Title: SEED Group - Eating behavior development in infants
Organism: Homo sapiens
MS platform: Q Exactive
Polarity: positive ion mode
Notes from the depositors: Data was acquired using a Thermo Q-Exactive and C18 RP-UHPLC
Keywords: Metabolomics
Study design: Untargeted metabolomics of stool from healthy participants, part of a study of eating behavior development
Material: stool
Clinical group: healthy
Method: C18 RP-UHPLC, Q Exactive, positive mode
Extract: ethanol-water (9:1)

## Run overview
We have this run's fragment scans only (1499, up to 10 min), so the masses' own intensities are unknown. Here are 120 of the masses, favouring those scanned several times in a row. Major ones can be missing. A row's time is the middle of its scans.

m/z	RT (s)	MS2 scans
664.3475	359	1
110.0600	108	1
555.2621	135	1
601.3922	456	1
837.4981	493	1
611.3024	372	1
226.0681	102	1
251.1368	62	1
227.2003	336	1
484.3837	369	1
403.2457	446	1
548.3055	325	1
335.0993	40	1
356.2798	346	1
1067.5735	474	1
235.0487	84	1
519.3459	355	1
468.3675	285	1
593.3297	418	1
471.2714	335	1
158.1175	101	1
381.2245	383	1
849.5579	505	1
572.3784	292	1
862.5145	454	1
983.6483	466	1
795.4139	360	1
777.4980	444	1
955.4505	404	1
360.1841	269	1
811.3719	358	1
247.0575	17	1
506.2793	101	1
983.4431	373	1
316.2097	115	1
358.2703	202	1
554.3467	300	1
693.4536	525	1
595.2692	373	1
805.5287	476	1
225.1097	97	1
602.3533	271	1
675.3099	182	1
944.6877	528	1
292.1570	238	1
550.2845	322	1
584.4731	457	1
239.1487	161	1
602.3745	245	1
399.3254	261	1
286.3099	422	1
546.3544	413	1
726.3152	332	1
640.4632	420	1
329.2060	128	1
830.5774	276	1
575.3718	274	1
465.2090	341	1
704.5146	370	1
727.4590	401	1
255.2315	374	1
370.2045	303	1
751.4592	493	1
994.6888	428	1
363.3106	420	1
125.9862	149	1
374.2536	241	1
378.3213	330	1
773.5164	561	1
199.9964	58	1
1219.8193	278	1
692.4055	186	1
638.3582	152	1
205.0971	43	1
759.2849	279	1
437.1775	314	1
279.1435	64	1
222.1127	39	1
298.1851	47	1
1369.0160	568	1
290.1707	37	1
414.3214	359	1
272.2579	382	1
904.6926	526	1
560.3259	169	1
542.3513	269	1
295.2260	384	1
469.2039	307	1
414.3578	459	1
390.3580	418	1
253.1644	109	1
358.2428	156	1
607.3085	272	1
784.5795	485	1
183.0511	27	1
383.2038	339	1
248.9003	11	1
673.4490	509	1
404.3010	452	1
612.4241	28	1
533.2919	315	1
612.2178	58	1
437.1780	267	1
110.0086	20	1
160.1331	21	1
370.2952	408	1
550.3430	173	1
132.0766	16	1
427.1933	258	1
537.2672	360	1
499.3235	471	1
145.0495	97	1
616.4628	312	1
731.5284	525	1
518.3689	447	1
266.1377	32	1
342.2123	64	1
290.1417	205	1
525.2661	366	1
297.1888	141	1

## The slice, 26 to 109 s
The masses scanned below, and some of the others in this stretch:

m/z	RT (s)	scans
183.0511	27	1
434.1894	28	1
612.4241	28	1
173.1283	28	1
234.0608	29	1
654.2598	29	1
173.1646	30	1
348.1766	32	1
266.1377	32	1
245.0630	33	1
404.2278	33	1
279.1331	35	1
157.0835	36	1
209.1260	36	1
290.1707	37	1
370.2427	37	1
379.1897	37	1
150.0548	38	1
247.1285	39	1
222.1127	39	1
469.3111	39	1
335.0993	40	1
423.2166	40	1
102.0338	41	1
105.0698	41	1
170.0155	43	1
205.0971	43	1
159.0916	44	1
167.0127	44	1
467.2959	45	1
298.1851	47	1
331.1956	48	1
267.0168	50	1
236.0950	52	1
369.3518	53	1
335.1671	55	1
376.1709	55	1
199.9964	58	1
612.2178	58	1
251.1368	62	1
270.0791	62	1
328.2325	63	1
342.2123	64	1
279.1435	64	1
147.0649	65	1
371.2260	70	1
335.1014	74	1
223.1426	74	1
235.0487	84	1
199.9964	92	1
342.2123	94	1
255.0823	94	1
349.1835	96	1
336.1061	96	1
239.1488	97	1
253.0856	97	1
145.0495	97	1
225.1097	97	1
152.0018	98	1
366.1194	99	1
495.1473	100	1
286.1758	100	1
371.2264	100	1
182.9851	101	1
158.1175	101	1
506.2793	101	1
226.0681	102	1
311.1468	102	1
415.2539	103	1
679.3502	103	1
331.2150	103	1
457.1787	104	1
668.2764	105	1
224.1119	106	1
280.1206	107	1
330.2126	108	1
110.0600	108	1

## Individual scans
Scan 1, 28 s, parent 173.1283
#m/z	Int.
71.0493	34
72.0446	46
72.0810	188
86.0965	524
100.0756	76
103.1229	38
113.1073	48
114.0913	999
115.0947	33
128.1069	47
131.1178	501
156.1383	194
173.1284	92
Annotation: [M+H]+, C8H16N2O2, CC(=O)NCCCCNC(C)=O, N-(4-acetamidobutyl)acetamide [level 2] Stereochemistry is not determined. Compound class: Organic acids and derivatives / Carboxylic acids and derivatives.

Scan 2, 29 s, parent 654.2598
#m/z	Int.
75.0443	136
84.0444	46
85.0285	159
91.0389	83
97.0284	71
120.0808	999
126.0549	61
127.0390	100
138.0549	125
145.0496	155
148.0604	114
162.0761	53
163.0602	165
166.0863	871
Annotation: Best ion formula, uncertain: C27H44NO17+. This ion alone may not settle the call. Estimated probability 0.62.

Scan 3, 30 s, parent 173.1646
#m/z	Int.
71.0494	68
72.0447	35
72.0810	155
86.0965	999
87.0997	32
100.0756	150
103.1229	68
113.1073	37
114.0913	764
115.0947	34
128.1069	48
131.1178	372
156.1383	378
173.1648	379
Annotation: Assigned product ions: 156.1383 C9H18NO+, 131.1178 C6H15N2O+, 114.0913 C6H12NO+, 100.0756 C5H10NO+, 86.0965 C5H12N+, 72.0810 C4H10N+. Likely formula C9H20N2O ([M+H]+, ion C9H21N2O+). Estimated probability 1.00.
Ranked candidates for C9H20N2O [M+H]+: 0.10 N-(5-aminopentyl)butanamide, CCCC(=O)NCCCCCN (in silico); 0.09 N-(5-aminopentyl)-2-methylpropanamide, CC(C)C(=O)NCCCCCN; 0.81 none of these

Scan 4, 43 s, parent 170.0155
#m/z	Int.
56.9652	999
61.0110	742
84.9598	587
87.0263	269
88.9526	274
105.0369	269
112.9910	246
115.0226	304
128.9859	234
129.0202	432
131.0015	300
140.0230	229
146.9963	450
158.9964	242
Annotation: No confident match or formula.

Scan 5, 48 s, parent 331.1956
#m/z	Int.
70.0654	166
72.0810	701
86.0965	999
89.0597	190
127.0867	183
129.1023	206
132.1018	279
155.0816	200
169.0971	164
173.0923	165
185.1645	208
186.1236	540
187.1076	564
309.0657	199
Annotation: Peaks explained: 187.1076 C8H15N2O3+, 186.1236 C8H16N3O2+, 86.0965 C5H12N+, 72.0810 C4H10N+. Likely formula C14H26N4O5 ([M+H]+, ion C14H27N4O5+). Estimated probability 0.89.
Ranked candidates for C14H26N4O5 [M+H]+: 0.06 Gln-Ala-Ile, CCC(C)C(NC(=O)C(C)NC(=O)C(N)CCC(N)=O)C(=O)O; 0.05 Gln-Ala-Leu, CC(C)CC(NC(=O)C(C)NC(=O)C(N)CCC(N)=O)C(=O)O; 0.89 none of these

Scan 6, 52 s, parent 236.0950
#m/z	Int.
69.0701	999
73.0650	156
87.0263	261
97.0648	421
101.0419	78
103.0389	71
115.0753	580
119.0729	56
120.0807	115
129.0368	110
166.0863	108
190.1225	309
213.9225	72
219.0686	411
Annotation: Fragment formulas: 219.0686 C9H15O4S+, 115.0753 C6H11O2+, 97.0648 C6H9O+, 87.0263 C4H7S+, 73.0650 C4H9O+, 69.0701 C5H9+. Likely formula C9H17NO4S ([M+H]+, ion C9H18NO4S+). Estimated probability 0.98. Likely class: Carboxylic acids and derivatives.
Ranked candidates for C9H17NO4S [M+H]+: 0.41 6-(2-amino-2-carboxyethyl)sulfanylhexanoic acid, NC(CSCCCCCC(=O)O)C(=O)O; 0.03 CCCC(CC(=O)O)SCC(N)C(=O)O (in silico); 0.56 none of these

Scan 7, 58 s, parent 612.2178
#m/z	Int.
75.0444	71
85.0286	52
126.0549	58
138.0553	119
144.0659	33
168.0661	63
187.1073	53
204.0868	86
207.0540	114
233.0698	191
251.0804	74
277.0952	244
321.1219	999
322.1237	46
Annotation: Small ions: 168.0661 C8H10NO3+, 138.0553 C7H8NO2+, 126.0549 C6H8NO2+, 85.0286 C4H5O2+, 75.0444 C3H7O2+.

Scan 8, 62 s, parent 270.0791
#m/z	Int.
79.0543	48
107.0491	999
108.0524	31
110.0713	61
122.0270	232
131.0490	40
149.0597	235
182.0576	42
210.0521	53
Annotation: Likely formula C12H15NO4S ([M+H]+, ion C12H16NO4S+). Estimated probability 0.99. Likely class: Carboxylic acids and derivatives.
Ranked candidates for C12H15NO4S [M+H]+: 0.21 NC(CSC(CC(=O)O)c1ccccc1)C(=O)O (in silico); 0.79 none of these

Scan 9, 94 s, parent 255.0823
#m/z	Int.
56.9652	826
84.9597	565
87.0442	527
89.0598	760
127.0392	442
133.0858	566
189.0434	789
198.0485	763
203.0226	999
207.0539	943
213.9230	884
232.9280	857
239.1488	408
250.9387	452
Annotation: Small ions: 127.0392 C6H7O3+, 89.0598 C4H9O2+, 87.0442 C4H7O2+. Commonly read as 89.0598 (polyethylene glycol unit), though other structures fit.

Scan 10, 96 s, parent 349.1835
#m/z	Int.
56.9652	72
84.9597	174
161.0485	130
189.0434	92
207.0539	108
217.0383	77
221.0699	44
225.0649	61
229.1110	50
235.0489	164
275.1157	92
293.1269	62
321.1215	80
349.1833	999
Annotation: Ion formula C14H30NaO8+; adduct and structure open. This ion alone may not settle the call.

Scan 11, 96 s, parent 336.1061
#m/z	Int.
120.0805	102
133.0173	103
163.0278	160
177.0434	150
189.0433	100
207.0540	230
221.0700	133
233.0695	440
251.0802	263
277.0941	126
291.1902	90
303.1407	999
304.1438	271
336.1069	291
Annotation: Reads as calcium adduct ion (CaC16H24O3S+). Estimated probability 0.56.

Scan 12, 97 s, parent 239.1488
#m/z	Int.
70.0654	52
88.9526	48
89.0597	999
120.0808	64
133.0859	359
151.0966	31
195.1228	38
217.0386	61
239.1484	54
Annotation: Likely pentaethylene glycol, OCCOCCOCCOCCOCCO (C10H22O6, [M+H]+). Estimated probability 0.82. Likely class: Organooxygen compounds.
Ranked candidates for C10H22O6 [M+H]+: 0.82 pentaethylene glycol, OCCOCCOCCOCCOCCO; 0.18 none of these

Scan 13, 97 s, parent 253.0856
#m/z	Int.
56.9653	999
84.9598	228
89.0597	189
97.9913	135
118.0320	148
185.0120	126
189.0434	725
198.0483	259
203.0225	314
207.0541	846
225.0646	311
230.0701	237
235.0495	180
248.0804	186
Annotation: Reads as calcium adduct ion (CaC10H17N2O3+). Estimated probability 0.61.

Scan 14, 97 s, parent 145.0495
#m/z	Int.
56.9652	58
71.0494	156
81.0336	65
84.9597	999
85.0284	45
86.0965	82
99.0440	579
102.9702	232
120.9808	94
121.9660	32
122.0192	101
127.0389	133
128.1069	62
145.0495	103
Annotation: Precursor loses H2O to 127.0389, CH2O2 to 99.0440, C2H2O3 to 71.0494. Best ion formula, uncertain: C6H9O4+. Some main peaks are unassigned, so the spectrum may be mixed.

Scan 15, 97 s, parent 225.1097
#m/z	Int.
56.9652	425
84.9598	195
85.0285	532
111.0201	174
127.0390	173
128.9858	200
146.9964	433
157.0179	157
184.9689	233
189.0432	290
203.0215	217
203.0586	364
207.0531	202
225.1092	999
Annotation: Small ions: 85.0285 C4H5O2+.

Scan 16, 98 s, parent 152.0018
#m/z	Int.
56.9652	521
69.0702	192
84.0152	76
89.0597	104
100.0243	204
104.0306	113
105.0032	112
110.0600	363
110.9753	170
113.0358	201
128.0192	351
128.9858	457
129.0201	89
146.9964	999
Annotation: Reads as metal adduct ion. Estimated probability 0.70.

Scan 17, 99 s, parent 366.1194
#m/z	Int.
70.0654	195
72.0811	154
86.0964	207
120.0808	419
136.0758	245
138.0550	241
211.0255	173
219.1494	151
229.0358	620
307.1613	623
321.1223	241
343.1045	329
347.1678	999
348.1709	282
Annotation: Small ions: 138.0550 C7H8NO2+, 136.0758 C8H10NO+, 120.0808 C8H10N+, 86.0964 C5H12N+, 70.0654 C4H8N+. Commonly read as 136.0758 (tyrosine immonium), 120.0808 (phenylalanine immonium), 86.0964 (leucine or isoleucine immonium), though other structures fit.

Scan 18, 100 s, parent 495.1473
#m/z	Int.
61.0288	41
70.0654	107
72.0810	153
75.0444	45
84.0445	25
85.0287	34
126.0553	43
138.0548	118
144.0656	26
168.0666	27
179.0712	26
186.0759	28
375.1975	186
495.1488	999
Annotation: Small ions: 138.0548 C7H8NO2+, 126.0553 C6H8NO2+, 75.0444 C3H7O2+, 72.0810 C4H10N+, 70.0654 C4H8N+. Commonly read as 70.0654 (proline immonium), though other structures fit.

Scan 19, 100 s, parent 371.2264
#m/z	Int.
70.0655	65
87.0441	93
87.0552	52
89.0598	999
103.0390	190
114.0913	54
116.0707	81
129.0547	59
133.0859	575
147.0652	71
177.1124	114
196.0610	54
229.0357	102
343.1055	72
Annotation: Likely Octaethylene glycol, OCCOCCOCCOCCOCCOCCOCCOCCO (C16H34O9, [M+H]+). Estimated probability 0.86. Likely class: Organooxygen compounds.
Ranked candidates for C16H34O9 [M+H]+: 0.86 Octaethylene glycol, OCCOCCOCCOCCOCCOCCOCCOCCO; 0.14 none of these

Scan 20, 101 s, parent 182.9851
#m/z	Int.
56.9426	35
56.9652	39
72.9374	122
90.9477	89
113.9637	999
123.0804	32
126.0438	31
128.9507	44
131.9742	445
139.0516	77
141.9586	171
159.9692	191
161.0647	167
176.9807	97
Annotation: Reads as inorganic or metal-containing ion. Estimated probability 0.80.

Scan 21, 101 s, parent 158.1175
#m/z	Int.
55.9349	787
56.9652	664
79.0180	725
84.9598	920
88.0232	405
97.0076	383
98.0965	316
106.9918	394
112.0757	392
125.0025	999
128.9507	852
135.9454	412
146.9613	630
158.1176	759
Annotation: Precursor loses C2H6O to 112.0757, C2H4O2 to 98.0965. Peaks explained: 112.0757 C6H10NO+, 98.0965 C6H12N+, 79.0180 C5H3O+. Best ion formula, uncertain: C8H16NO2+. Some main peaks are unassigned, so the spectrum may be mixed.

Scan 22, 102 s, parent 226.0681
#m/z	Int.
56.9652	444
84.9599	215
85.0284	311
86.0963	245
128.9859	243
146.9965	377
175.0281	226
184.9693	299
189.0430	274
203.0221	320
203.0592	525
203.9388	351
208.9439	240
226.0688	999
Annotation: Ion formula C8H13NNaO5+; adduct and structure open. This ion alone may not settle the call. Some main peaks are unassigned, so the spectrum may be mixed.

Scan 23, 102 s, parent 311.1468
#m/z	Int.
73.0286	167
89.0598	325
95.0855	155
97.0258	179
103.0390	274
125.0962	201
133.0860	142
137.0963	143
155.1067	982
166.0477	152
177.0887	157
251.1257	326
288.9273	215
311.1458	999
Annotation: Precursor loses C2H4O2 to 251.1257. Best ion formula, uncertain: C14H24NaO6+. The call may need more than this one scan. Estimated probability 0.59.

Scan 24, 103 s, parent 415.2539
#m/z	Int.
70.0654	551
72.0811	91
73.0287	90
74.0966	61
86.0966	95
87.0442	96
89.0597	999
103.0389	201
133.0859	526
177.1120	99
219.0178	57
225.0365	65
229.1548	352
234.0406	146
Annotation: Small ions: 103.0389 C4H7O3+, 89.0597 C4H9O2+, 87.0442 C4H7O2+, 86.0966 C5H12N+, 70.0654 C4H8N+. Commonly read as 89.0597 (polyethylene glycol unit), 70.0654 (proline immonium), though other structures fit.

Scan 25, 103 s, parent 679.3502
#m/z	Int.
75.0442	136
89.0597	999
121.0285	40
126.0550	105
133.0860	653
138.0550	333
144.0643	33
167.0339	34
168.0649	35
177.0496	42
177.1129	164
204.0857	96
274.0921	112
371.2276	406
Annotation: Small ions: 138.0550 C7H8NO2+, 126.0550 C6H8NO2+, 89.0597 C4H9O2+, 75.0442 C3H7O2+. Commonly read as 89.0597 (polyethylene glycol unit), though other structures fit.

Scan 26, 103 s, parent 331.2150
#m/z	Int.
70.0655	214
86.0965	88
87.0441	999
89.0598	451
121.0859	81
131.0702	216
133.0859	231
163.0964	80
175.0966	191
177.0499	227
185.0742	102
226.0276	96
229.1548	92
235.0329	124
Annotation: Small ions: 131.0702 C6H11O3+, 89.0598 C4H9O2+, 87.0441 C4H7O2+, 86.0965 C5H12N+, 70.0655 C4H8N+. Commonly read as 89.0598 (polyethylene glycol unit), 70.0655 (proline immonium), though other structures fit.

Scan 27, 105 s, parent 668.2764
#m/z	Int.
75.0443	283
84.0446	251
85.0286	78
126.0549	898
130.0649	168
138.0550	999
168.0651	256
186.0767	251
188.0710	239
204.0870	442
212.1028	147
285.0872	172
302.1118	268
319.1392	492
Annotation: Fragments: 138.0550 C7H8NO2+, 126.0549 C6H8NO2+. Likely formula C29H41N5O13 ([M+H]+, ion C29H42N5O13+). Estimated probability 0.89.

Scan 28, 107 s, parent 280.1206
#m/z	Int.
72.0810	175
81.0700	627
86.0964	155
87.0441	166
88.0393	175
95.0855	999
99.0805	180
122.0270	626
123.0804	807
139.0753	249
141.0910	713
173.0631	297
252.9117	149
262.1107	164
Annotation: Likely formula C11H21NO5S ([M+H]+, ion C11H22NO5S+). Estimated probability 0.70.
Ranked candidates for C11H21NO5S [M+H]+: 0.08 CCCC(O)CC(CC(=O)O)SCC(N)C(=O)O (in silico); 0.03 CCCCC(O)C(CC(=O)O)SCC(N)C(=O)O (in silico); 0.89 none of these

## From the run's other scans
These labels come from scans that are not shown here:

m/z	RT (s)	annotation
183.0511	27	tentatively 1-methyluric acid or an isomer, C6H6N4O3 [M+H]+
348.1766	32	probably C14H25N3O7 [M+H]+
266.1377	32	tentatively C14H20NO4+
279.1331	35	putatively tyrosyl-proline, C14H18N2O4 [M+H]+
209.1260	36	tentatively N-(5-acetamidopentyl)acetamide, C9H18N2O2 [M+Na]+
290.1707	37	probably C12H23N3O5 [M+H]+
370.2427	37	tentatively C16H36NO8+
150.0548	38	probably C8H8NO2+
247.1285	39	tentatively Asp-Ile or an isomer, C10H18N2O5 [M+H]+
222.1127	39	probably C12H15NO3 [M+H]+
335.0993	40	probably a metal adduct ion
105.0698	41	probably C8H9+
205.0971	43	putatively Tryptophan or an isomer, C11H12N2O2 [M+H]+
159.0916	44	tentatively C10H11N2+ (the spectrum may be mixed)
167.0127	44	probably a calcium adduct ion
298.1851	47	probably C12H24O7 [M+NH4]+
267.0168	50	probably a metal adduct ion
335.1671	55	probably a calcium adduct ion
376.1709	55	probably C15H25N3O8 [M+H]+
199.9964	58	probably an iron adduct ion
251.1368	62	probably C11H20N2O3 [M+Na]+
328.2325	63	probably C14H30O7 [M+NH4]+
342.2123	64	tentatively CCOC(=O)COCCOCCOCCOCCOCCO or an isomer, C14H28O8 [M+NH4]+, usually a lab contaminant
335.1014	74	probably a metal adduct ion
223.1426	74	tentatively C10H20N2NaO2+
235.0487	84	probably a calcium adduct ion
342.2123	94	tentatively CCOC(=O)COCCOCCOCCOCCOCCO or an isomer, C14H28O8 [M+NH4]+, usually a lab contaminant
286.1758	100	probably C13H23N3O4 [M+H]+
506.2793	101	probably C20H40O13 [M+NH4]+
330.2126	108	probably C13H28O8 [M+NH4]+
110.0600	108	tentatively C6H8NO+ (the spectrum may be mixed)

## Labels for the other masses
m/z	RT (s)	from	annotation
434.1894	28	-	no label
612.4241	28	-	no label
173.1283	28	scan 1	putatively N-(4-acetamidobutyl)acetamide, C8H16N2O2 [M+H]+
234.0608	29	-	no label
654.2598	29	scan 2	tentatively C27H44NO17+
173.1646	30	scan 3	probably C9H20N2O [M+H]+
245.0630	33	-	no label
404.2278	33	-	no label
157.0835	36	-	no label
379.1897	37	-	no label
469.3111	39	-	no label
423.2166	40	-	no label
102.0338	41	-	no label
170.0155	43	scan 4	no label
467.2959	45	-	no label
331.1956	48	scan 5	probably C14H26N4O5 [M+H]+
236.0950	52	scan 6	probably C9H17NO4S [M+H]+
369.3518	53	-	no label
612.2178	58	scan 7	no label
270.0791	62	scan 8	probably C12H15NO4S [M+H]+
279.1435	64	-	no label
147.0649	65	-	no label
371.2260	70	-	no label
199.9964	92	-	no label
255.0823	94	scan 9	no label
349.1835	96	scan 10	probably C14H30NaO8+
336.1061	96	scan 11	probably a calcium adduct ion
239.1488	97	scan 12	likely pentaethylene glycol, C10H22O6 [M+H]+, usually a lab contaminant
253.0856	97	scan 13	probably a calcium adduct ion
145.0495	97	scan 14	tentatively C6H9O4+ (the spectrum may be mixed)
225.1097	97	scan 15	no label
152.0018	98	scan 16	probably a metal adduct ion
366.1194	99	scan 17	no label
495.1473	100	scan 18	no label
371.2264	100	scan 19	likely Octaethylene glycol, C16H34O9 [M+H]+, usually a lab contaminant
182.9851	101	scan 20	probably an inorganic or metal-containing ion
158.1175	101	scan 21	tentatively C8H16NO2+ (the spectrum may be mixed)
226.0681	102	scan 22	probably C8H13NNaO5+ (the spectrum may be mixed)
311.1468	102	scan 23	tentatively C14H24NaO6+
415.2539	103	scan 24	no label
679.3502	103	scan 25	no label
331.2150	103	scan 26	no label
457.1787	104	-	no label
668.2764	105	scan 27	probably C29H41N5O13 [M+H]+
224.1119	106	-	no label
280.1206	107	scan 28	probably C11H21NO5S [M+H]+